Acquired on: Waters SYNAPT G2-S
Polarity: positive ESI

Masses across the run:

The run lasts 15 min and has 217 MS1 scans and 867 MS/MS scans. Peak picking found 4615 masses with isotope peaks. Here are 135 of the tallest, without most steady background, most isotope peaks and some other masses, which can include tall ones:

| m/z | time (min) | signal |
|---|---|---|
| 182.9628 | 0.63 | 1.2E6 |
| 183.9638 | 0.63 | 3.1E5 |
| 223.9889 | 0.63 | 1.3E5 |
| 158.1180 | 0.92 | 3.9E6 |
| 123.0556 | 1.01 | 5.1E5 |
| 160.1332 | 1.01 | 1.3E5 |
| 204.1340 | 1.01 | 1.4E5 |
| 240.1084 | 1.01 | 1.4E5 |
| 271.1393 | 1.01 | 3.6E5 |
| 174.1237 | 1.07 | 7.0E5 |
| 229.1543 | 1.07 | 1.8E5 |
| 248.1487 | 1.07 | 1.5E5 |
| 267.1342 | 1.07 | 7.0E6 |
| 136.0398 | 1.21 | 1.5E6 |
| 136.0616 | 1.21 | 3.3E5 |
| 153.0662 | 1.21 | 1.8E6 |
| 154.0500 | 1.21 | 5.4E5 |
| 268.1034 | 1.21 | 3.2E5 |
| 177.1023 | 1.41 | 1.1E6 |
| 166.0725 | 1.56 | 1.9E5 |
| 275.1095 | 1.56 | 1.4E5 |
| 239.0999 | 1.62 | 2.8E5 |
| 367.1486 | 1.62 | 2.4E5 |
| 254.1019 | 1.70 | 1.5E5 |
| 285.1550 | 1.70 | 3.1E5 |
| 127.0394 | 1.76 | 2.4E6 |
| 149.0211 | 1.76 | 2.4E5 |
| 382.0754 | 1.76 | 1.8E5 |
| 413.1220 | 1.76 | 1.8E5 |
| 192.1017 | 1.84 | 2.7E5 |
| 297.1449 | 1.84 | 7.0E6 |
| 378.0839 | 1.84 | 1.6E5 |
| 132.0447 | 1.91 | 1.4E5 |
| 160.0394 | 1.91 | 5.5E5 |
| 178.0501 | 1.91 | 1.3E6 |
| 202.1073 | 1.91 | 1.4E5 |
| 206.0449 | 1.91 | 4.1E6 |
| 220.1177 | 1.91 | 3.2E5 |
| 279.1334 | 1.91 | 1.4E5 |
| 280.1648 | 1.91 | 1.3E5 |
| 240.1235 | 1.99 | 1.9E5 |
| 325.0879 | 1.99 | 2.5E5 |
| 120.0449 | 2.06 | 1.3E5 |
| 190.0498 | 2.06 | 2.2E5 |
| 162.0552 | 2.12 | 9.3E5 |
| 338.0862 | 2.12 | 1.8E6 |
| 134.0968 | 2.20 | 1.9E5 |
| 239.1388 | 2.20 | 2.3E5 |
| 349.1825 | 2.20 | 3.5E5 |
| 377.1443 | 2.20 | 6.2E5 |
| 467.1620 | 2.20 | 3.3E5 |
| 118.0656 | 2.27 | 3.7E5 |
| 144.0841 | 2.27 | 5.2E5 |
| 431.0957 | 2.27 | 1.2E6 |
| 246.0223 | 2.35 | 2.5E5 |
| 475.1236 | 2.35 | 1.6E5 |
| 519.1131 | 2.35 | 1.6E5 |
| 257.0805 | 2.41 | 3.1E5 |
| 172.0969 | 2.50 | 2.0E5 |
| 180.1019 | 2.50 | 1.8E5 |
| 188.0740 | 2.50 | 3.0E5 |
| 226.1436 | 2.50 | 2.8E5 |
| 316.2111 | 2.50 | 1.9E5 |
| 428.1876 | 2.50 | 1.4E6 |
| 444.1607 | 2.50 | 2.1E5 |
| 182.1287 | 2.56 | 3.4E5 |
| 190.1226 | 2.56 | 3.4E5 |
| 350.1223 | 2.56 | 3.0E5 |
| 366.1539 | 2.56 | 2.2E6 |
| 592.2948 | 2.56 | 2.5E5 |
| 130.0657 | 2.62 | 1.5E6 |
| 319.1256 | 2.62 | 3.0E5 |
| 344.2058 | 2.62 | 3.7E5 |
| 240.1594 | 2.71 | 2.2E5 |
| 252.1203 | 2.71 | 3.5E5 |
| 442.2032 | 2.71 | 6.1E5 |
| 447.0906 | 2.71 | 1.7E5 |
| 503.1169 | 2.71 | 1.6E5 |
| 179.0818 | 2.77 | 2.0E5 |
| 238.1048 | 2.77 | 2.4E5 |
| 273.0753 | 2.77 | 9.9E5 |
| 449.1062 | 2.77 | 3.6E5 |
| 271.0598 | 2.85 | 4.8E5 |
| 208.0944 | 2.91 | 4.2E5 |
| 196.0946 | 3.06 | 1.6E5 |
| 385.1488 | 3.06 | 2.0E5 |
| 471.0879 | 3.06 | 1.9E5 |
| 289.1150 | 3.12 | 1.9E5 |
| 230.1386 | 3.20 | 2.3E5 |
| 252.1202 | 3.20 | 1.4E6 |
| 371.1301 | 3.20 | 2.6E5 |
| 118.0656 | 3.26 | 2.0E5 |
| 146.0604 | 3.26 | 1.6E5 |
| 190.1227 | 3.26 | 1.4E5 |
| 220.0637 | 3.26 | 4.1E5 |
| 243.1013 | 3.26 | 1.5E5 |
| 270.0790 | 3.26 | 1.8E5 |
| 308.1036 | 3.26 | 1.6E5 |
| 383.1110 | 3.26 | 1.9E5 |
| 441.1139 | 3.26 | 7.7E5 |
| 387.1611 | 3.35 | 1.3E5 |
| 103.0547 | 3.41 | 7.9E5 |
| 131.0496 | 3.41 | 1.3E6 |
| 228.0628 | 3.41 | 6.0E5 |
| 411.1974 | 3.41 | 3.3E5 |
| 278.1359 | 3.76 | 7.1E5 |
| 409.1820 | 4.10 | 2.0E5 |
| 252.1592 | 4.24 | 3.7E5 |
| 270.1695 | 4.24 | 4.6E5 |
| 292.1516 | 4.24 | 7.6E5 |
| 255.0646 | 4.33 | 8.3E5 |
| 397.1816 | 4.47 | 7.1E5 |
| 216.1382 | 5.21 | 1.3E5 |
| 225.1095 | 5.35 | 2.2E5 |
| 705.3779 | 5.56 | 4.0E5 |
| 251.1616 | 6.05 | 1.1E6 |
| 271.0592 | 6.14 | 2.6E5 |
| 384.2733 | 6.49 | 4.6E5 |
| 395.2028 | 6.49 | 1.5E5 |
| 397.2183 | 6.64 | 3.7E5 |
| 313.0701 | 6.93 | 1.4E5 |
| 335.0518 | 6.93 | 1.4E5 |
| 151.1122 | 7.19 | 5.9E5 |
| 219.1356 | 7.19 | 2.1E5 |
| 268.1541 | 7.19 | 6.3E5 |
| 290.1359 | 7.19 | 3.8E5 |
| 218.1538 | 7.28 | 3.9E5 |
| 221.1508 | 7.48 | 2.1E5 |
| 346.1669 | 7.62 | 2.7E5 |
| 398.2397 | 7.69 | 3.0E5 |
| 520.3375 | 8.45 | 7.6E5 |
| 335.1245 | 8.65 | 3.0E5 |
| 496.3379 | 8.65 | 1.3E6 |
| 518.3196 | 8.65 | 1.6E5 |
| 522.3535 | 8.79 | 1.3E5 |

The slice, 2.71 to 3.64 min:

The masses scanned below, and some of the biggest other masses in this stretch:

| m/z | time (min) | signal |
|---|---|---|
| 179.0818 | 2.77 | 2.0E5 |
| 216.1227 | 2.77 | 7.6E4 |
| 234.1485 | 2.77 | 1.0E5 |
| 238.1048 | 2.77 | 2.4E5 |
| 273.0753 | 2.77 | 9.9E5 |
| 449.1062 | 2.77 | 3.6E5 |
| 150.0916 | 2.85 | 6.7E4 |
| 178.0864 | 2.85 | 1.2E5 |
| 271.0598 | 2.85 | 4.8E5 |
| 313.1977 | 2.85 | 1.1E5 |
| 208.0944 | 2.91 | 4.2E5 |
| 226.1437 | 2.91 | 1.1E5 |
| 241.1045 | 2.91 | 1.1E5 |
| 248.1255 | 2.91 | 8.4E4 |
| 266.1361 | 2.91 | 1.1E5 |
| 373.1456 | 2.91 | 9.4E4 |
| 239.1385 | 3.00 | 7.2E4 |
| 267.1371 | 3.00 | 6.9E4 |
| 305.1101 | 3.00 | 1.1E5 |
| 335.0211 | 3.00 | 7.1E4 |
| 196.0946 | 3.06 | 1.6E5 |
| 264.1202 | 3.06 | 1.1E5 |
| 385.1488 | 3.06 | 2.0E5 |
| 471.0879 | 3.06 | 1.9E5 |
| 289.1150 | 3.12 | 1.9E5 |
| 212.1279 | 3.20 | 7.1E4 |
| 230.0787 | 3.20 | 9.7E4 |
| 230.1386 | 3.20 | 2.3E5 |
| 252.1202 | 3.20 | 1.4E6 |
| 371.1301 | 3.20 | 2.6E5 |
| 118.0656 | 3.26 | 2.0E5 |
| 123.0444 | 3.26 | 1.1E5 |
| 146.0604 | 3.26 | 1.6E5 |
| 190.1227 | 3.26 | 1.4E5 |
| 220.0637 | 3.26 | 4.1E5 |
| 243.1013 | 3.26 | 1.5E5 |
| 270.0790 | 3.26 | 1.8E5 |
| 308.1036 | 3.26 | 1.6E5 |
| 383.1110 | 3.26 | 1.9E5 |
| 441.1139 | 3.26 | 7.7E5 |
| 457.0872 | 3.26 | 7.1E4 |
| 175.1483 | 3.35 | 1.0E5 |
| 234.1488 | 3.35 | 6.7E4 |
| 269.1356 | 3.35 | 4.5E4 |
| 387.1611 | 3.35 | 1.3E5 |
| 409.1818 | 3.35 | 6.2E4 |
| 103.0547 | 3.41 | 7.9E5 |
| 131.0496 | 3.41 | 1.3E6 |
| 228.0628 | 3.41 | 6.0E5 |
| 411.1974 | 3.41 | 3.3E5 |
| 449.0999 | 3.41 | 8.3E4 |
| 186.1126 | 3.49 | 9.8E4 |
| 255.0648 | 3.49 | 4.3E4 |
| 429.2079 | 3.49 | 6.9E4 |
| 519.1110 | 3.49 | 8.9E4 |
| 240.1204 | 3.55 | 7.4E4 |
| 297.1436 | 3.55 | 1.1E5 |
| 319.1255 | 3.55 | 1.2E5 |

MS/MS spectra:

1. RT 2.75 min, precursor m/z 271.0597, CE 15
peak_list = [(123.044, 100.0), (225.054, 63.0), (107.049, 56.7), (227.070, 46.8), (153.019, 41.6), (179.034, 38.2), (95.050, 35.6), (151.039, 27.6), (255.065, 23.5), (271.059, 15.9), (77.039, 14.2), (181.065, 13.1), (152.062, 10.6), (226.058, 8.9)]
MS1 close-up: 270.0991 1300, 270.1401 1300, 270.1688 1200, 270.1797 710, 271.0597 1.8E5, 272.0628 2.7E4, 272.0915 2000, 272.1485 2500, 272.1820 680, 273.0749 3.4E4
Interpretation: Ion formula C15H11O5+; adduct and structure open.
Fragment ions: m/z 77.039 C6H5+; m/z 107.049 C7H7O+; m/z 123.044 C7H7O2+; m/z 151.039 C8H7O3+; m/z 153.019 C7H5O4+; m/z 179.034 C9H7O4+ (C6H4O lost); m/z 181.065 C13H9O+ (C2H2O4 lost); m/z 225.054 C14H9O3+ (CH2O2 lost); m/z 227.070 C14H11O3+ (CO2 lost); m/z 271.059 C15H11O5+ precursor

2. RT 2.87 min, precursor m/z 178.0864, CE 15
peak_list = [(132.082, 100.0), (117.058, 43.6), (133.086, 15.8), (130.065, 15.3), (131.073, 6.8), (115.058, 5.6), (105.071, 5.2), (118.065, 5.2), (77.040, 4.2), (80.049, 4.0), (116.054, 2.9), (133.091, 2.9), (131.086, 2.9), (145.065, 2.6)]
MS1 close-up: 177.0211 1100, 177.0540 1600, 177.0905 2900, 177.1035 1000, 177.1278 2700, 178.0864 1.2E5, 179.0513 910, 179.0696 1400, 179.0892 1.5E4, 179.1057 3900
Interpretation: C10H12NO2+; most likely C10H11NO2 as [M+H]+. No structure assigned.
Chance of each structure for C10H11NO2 [M+H]+: 1,2,3,4-tetrahydroquinoline-2-carboxylic acid, O=C(O)C1CCc2ccccc2N1 (44%); 1,2,3,4-tetrahydroquinolin-2-yl formate, O=COC1CCc2ccccc2N1 (4%); none of these (52%)
Fragment ions: m/z 77.040 C6H5+; m/z 105.071 C8H9+ (C2H3NO2 lost); m/z 118.065 C8H8N+ (C2H4O2 lost); m/z 130.065 C9H8N+ (CH4O2 lost); m/z 132.082 C9H10N+ (CH2O2 lost)

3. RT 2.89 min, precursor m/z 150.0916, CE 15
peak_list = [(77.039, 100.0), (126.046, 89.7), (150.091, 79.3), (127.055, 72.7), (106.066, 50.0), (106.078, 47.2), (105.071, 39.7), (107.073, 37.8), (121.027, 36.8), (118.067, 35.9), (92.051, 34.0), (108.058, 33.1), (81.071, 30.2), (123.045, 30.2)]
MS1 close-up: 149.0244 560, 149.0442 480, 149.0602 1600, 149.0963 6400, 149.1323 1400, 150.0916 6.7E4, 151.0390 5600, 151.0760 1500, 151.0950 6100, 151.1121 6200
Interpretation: Best ion formula, uncertain: C9H12NO+. Some main peaks are unassigned, so the spectrum may be mixed.

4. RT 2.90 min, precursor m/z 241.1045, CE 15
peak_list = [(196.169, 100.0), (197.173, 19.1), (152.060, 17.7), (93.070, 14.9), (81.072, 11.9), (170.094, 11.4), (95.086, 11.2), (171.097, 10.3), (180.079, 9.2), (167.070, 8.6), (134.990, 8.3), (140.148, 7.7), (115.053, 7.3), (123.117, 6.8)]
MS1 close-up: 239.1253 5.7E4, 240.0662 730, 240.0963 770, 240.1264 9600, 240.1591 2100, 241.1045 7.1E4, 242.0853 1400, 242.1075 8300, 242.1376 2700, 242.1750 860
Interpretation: Low-mass fragments fit 95.086 C7H11+. No confident formula. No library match.

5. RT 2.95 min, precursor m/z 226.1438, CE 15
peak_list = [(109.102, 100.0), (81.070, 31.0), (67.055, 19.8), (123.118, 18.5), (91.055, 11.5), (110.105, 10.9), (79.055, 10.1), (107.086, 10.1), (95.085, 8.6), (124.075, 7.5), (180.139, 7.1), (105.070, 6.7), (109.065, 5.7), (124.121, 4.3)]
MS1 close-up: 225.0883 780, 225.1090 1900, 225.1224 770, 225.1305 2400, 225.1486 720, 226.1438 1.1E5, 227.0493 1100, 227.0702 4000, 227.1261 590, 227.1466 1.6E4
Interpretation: Ion formula C12H20NO3+; adduct and structure open.
Fragment ions: m/z 67.055 C5H7+; m/z 79.055 C6H7+; m/z 81.070 C6H9+; m/z 91.055 C7H7+; m/z 95.085 C7H11+; m/z 105.070 C8H9+; m/z 107.086 C8H11+; m/z 109.065 C7H9O+; m/z 109.102 C8H13+; m/z 123.118 C9H15+; m/z 124.075 C7H10NO+; m/z 180.139 C11H18NO+ (CH2O2 lost)

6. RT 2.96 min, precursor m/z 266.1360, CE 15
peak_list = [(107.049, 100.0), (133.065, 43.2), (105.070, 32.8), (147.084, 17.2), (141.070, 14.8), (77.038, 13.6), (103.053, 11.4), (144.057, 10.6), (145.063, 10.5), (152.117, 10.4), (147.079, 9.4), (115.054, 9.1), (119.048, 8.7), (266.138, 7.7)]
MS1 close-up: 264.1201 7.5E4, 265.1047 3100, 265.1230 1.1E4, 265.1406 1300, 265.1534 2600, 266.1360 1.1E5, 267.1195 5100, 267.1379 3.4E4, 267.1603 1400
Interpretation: Formula candidates: C12H21NNaO4+, score 0.11. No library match.

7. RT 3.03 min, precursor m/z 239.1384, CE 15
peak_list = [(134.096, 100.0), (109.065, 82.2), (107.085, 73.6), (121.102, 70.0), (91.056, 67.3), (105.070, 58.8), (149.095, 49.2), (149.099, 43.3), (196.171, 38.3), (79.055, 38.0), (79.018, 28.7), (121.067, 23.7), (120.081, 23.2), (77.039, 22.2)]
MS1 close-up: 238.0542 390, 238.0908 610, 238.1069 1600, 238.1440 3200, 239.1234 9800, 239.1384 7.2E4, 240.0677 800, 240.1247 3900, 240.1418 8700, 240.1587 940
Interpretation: C12H19N2O3+; most likely C12H18N2O3 as [M+H]+. No structure assigned. A better scan would help confirm this.
Chance of each structure for C12H18N2O3 [M+H]+: CC(=O)NC(CCCCn1cccc1)C(=O)O (in silico) (19%); none of these (81%)
Fragment ions: m/z 77.039 C6H5+; m/z 79.018 C5H3O+; m/z 79.055 C6H7+; m/z 91.056 C7H7+; m/z 105.070 C8H9+; m/z 107.085 C8H11+; m/z 109.065 C7H9O+; m/z 120.081 C8H10N+; m/z 121.102 C9H13+; m/z 134.096 C9H12N+; m/z 149.095 C10H13O+ (C2H6N2O2 lost)

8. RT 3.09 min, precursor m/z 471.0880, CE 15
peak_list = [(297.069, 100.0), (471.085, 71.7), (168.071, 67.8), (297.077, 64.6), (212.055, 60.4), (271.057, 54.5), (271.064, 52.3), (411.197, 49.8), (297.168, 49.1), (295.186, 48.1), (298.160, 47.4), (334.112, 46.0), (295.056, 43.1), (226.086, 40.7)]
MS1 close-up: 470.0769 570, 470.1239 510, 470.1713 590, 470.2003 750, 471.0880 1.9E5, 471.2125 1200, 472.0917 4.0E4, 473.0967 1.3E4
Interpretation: Mass differences fit C6H8O6 to 295.056. No confident formula. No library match.

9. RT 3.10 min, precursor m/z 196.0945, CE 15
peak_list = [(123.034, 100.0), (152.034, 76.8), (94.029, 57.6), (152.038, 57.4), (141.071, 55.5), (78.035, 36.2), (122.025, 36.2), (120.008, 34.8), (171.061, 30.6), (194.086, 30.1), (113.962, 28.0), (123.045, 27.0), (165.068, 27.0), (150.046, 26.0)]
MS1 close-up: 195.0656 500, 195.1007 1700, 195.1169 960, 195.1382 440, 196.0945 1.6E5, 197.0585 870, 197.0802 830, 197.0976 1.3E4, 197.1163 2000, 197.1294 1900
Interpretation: Best ion formula, uncertain: C8H15NNaO3+. This spectrum alone may not be enough to confirm it. Some main peaks are unassigned, so the spectrum may be mixed.

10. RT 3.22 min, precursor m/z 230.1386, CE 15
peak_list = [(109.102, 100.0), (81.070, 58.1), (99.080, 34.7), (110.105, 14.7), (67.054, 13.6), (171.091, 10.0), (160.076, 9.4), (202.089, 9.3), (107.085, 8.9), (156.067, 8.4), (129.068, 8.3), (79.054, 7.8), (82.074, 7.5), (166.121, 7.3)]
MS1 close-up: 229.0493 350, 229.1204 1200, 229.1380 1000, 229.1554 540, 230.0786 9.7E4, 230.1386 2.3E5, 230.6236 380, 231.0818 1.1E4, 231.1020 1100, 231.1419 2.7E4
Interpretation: Best ion formula, uncertain: C11H20NO4+.
Fragment ions: m/z 67.054 C5H7+; m/z 79.054 C6H7+; m/z 81.070 C6H9+; m/z 99.080 C6H11O+; m/z 107.085 C8H11+; m/z 109.102 C8H13+; m/z 156.067 C7H10NO3+ (C4H10O lost); m/z 160.076 C10H10NO+

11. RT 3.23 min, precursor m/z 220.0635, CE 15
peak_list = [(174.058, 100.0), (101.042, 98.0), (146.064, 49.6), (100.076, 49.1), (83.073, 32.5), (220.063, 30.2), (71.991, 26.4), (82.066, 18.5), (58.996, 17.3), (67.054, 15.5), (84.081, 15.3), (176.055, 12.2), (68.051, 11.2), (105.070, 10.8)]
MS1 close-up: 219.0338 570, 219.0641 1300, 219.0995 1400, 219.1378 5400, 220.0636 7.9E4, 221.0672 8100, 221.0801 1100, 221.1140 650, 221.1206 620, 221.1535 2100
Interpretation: C8H14NO4S+; most likely C8H13NO4S as [M+H]+. No structure assigned.
Fragment ions: m/z 58.996 C2H3S+; m/z 67.054 C5H7+; m/z 68.051 C4H6N+; m/z 71.991 C2H2NS+; m/z 82.066 C5H8N+; m/z 84.081 C5H10N+; m/z 100.076 C5H10NO+; m/z 101.042 C5H9S+; m/z 105.070 C8H9+; m/z 146.064 C6H12NOS+ (C2H2O3 lost); m/z 174.058 C7H12NO2S+ (CH2O2 lost); m/z 220.063 C8H14NO4S+ precursor

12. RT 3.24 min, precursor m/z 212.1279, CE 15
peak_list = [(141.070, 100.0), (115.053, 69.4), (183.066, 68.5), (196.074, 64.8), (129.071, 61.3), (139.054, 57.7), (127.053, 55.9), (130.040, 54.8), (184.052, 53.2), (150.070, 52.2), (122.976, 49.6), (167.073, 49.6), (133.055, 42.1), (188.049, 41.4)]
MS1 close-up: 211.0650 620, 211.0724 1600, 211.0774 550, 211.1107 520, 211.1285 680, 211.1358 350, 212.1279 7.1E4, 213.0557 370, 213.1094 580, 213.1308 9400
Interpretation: Best ion formula, uncertain: C11H18NO3+. Some main peaks are unassigned, so the spectrum may be mixed.

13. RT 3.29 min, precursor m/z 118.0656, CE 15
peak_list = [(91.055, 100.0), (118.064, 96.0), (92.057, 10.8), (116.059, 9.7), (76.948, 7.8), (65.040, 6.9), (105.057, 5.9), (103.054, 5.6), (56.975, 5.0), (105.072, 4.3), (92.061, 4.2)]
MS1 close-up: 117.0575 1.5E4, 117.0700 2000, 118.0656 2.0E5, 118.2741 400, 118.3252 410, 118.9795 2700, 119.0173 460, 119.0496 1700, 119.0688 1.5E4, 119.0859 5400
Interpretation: Ion formula C8H8N+; adduct and structure open.
Fragment ions: m/z 65.040 C5H5+ (C3H3N lost); m/z 91.055 C7H7+ (HCN lost)

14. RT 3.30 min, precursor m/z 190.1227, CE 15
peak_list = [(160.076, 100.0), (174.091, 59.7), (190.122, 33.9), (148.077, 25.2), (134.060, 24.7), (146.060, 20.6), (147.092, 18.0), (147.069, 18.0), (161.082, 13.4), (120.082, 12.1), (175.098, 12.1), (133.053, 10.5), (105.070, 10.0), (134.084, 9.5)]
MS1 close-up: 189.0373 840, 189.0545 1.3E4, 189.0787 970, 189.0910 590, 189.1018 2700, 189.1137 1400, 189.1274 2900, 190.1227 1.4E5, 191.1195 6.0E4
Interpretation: C12H16NO+; most likely C12H15NO as [M+H]+. No structure assigned.
Fragment ions: m/z 105.070 C8H9+ (C4H7NO lost); m/z 120.082 C8H10N+ (C4H6O lost); m/z 134.060 C8H8NO+ (C4H8 lost); m/z 146.060 C9H8NO+ (C3H8 lost); m/z 148.077 C9H10NO+ (C3H6 lost); m/z 160.076 C10H10NO+ (C2H6 lost); m/z 174.091 C11H12NO+ (CH4 lost); m/z 190.122 C12H16NO+ precursor

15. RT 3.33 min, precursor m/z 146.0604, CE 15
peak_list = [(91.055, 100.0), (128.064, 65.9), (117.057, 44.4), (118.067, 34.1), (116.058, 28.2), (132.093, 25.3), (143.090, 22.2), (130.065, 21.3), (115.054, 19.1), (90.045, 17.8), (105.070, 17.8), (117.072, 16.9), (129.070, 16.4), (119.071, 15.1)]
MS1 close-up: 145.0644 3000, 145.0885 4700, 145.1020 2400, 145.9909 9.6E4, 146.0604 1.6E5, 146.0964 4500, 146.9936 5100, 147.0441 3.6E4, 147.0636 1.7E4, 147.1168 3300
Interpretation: Appears at about the same time as scan 14, whose fragments include this mass, so it may be a piece formed before the scan. Without that clue: Best ion formula, uncertain: C9H8NO+. Some main peaks are unassigned, so the spectrum may be mixed.

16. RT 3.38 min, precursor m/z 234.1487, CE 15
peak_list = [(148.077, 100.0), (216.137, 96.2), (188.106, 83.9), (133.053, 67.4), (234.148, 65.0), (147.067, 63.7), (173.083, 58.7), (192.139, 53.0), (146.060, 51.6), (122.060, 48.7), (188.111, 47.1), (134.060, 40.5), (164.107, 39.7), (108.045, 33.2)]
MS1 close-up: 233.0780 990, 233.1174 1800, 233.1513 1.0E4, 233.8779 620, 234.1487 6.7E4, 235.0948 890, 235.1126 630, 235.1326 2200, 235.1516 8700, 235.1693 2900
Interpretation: Ion formula C14H20NO2+; adduct and structure open.
Fragment ions: m/z 108.045 C6H6NO+; m/z 122.060 C7H8NO+; m/z 134.060 C8H8NO+; m/z 146.060 C9H8NO+ (C5H12O lost); m/z 148.077 C9H10NO+ (C5H10O lost); m/z 164.107 C10H14NO+ (C4H6O lost); m/z 188.106 C12H14NO+ (C2H6O lost); m/z 192.139 C12H18NO+ (C2H2O lost); m/z 216.137 C14H18NO+ (H2O lost); m/z 234.148 C14H20NO2+ precursor

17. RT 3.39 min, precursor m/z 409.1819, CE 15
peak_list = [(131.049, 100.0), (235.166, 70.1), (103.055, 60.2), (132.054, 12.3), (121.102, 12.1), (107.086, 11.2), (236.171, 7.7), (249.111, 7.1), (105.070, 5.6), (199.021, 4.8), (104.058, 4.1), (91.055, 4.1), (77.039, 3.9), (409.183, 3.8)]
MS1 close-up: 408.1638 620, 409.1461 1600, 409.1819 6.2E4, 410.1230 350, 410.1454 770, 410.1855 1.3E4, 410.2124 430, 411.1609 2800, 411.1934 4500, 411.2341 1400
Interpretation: Low-mass fragments fit 121.102 C9H13+, 107.086 C8H11+, 103.055 C8H7+. No confident formula. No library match.

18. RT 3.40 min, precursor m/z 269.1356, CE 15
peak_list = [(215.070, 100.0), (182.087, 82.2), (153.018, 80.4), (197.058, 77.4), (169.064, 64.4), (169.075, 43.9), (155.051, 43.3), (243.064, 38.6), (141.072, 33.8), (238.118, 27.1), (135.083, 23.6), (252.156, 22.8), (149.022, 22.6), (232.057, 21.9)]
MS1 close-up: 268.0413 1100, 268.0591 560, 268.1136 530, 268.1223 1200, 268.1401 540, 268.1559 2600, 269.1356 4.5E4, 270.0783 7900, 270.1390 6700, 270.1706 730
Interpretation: No confident formula. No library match.

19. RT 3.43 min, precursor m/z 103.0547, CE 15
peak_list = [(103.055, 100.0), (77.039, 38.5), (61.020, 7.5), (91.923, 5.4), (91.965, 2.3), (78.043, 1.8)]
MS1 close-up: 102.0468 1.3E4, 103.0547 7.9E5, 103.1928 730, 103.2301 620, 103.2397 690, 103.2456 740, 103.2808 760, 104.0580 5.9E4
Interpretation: Best ion formula, uncertain: C8H7+.
Fragment ions: m/z 77.039 C6H5+ (C2H2 lost); m/z 103.055 C8H7+ precursor

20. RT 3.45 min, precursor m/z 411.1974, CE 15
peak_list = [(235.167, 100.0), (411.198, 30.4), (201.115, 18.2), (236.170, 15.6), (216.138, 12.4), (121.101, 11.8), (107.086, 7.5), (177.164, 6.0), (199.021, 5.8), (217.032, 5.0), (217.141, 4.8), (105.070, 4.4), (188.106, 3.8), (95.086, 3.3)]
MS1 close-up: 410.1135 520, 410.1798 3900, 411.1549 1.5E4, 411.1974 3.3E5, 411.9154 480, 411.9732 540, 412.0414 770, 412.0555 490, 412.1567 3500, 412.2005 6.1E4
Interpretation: C19H32NaO8+; most likely C19H32O8 as [M+Na]+. No structure assigned.
Fragment ions: m/z 105.070 C8H9+; m/z 107.086 C8H11+; m/z 121.101 C9H13+; m/z 177.164 C13H21+; m/z 199.021 C6H8NaO6+; m/z 217.032 C6H10NaO7+; m/z 235.167 C13H24NaO2+; m/z 411.198 C19H32NaO8+ precursor

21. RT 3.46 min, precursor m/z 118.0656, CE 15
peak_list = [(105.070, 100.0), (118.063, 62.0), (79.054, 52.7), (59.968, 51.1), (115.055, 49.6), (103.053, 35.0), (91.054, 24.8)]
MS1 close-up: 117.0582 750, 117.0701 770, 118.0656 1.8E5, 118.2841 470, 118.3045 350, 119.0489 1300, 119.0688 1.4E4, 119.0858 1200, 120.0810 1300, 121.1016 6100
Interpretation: Mass differences fit HCN to 91.054. Low-mass fragments fit 91.054 C7H7+. Often a marker: 91.054 (benzyl or tropylium); isomers are possible. No confident formula. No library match.

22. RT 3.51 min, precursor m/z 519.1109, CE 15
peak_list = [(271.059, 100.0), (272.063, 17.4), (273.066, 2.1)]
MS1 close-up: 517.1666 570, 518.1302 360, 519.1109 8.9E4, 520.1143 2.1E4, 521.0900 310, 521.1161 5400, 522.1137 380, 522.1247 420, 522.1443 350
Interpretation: Tentatively Malonylgenistin, O=C(O)CC(=O)OCC1OC(Oc2cc(O)c3c(=O)c(-c4ccc(O)cc4)coc3c2)C(O)C(O)C1O or a related isomer (C24H22O13, [M+H]+).
Chance of each structure: Malonylgenistin, O=C(O)CC(=O)OCC1OC(Oc2cc(O)c3c(=O)c(-c4ccc(O)cc4)coc3c2)C(O)C(O)C1O as [M+H]+ (10%); Pelargonidin 3-O-(6-O-malonyl-glucoside), O=C(O)CC(=O)OCC1OC(Oc2cc3c(O)cc(O)cc3[o+]c2-c2ccc(O)cc2)C(O)C(O)C1O as [M]+ (5%); none of these (85%)
Fragment ions: m/z 271.059 C15H11O5+

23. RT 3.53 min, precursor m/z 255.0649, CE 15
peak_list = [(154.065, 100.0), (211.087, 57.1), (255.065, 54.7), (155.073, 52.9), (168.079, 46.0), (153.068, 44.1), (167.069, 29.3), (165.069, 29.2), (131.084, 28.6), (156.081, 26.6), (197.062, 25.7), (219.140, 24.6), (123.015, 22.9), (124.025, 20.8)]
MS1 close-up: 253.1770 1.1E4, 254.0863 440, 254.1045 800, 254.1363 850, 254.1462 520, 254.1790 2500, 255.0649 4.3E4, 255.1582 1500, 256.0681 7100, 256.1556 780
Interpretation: Ion formula C15H11O4+; adduct and structure open. A better scan would help confirm this. Some main peaks are unassigned, so the spectrum may be mixed.

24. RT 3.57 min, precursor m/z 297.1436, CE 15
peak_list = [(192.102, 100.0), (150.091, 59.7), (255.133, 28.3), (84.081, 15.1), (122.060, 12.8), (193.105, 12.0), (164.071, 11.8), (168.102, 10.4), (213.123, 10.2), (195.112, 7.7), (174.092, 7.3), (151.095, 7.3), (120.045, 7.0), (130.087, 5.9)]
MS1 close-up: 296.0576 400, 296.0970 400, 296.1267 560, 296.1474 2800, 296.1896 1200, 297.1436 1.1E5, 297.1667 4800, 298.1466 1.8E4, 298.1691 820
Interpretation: C14H21N2O5+; most likely C14H20N2O5 as [M+H]+. No structure assigned.
Fragment ions: m/z 84.081 C5H10N+; m/z 120.045 C7H6NO+; m/z 122.060 C7H8NO+; m/z 130.087 C6H12NO2+; m/z 150.091 C9H12NO+; m/z 164.071 C9H10NO2+; m/z 168.102 C9H14NO2+; m/z 174.092 C11H12NO+; m/z 192.102 C11H14NO2+; m/z 195.112 C10H15N2O2+; m/z 213.123 C10H17N2O3+ (C4H4O2 lost); m/z 255.133 C12H19N2O4+ (C2H2O lost)

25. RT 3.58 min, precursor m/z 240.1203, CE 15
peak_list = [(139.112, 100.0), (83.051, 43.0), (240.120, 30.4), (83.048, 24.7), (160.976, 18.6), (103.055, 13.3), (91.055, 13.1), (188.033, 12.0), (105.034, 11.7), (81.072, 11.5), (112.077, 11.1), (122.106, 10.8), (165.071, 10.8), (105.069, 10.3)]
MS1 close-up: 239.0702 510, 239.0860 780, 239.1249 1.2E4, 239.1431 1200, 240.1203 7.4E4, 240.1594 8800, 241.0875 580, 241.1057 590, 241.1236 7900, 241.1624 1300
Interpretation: No confident formula. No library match.

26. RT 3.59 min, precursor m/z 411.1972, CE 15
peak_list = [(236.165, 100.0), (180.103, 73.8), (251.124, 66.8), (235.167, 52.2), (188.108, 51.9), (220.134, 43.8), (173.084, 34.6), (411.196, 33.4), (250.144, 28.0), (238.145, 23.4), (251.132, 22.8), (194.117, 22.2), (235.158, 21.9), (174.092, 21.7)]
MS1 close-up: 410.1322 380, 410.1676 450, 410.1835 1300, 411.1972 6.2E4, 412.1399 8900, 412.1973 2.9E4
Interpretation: Ion formula C19H32NaO8+; adduct and structure open. A better scan would help confirm this. Some main peaks are unassigned, so the spectrum may be mixed.

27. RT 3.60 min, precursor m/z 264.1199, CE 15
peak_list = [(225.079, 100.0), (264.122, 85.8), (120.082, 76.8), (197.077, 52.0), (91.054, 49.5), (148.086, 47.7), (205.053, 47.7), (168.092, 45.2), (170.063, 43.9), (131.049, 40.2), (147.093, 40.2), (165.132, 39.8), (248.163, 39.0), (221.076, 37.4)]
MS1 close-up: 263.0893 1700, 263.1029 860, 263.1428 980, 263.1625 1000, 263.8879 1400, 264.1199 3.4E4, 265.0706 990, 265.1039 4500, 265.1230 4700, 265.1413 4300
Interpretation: No confident formula. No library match.

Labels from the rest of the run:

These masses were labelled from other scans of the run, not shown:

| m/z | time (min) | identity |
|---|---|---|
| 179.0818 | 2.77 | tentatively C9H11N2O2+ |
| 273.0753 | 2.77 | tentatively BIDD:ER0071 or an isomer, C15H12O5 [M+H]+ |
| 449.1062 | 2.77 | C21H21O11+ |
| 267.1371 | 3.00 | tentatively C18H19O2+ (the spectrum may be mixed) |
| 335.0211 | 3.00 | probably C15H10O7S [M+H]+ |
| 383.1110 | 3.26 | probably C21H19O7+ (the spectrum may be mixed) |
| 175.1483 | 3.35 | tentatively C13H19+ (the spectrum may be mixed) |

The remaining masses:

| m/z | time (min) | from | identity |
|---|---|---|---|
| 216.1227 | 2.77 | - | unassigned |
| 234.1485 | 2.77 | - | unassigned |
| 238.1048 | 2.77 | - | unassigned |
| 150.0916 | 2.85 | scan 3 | tentatively C9H12NO+ (the spectrum may be mixed) |
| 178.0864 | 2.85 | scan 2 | probably C10H11NO2 [M+H]+ |
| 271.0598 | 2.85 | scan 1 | C15H11O5+ |
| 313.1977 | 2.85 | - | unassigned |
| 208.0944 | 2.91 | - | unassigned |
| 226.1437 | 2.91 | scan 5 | C12H20NO3+ |
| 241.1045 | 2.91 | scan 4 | unassigned |
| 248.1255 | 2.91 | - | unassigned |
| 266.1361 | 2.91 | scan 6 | unassigned |
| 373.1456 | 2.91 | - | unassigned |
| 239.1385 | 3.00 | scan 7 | probably C12H18N2O3 [M+H]+ |
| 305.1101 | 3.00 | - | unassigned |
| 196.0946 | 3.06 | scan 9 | tentatively C8H15NNaO3+ (the spectrum may be mixed) |
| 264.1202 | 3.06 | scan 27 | unassigned |
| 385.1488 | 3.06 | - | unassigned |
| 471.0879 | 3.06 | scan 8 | unassigned |
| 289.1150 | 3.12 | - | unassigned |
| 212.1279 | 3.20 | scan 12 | tentatively C11H18NO3+ (the spectrum may be mixed) |
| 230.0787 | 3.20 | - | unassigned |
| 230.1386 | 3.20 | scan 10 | tentatively C11H20NO4+ |
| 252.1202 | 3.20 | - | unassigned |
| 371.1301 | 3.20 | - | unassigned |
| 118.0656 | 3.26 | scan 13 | C8H8N+ |
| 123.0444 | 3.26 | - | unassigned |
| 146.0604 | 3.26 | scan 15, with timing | C9H8NO+, probably an in-source fragment of the molecule that gives 190.1227 (C12H15NO) |
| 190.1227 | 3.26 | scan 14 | probably C12H15NO [M+H]+ |
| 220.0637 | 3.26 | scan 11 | probably C8H13NO4S [M+H]+ |
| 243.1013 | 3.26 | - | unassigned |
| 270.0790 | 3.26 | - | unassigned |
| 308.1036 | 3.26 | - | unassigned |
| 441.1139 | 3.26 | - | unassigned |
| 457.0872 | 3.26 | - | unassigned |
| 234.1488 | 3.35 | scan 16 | C14H20NO2+ |
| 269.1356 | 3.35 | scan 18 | unassigned |
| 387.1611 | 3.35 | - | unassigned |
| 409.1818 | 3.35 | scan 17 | unassigned |
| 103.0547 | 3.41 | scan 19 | tentatively C8H7+ |
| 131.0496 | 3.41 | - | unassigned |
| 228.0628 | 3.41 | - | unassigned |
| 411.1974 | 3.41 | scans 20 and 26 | probably C19H32O8 [M+Na]+ |
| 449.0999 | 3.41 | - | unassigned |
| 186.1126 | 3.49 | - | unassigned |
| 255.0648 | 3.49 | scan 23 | probably C15H11O4+ (the spectrum may be mixed) |
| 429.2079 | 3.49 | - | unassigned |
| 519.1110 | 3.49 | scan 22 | tentatively Malonylgenistin or an isomer, C24H22O13 [M+H]+ |
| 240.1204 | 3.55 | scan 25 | unassigned |
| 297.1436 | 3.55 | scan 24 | probably C14H20N2O5 [M+H]+ |
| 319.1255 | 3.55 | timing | probably [M+Na]+ of the molecule that gives 297.1436 (C14H20N2O5) |

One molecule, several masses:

- At 3.26 min, 2 masses probably come from one molecule, C12H15NO: 190.1227 [M+H]+ and 146.0604 fragment.
- At 3.55 min, 2 masses probably come from one molecule, C14H20N2O5: 297.1436 [M+H]+ and 319.1255 [M+Na]+.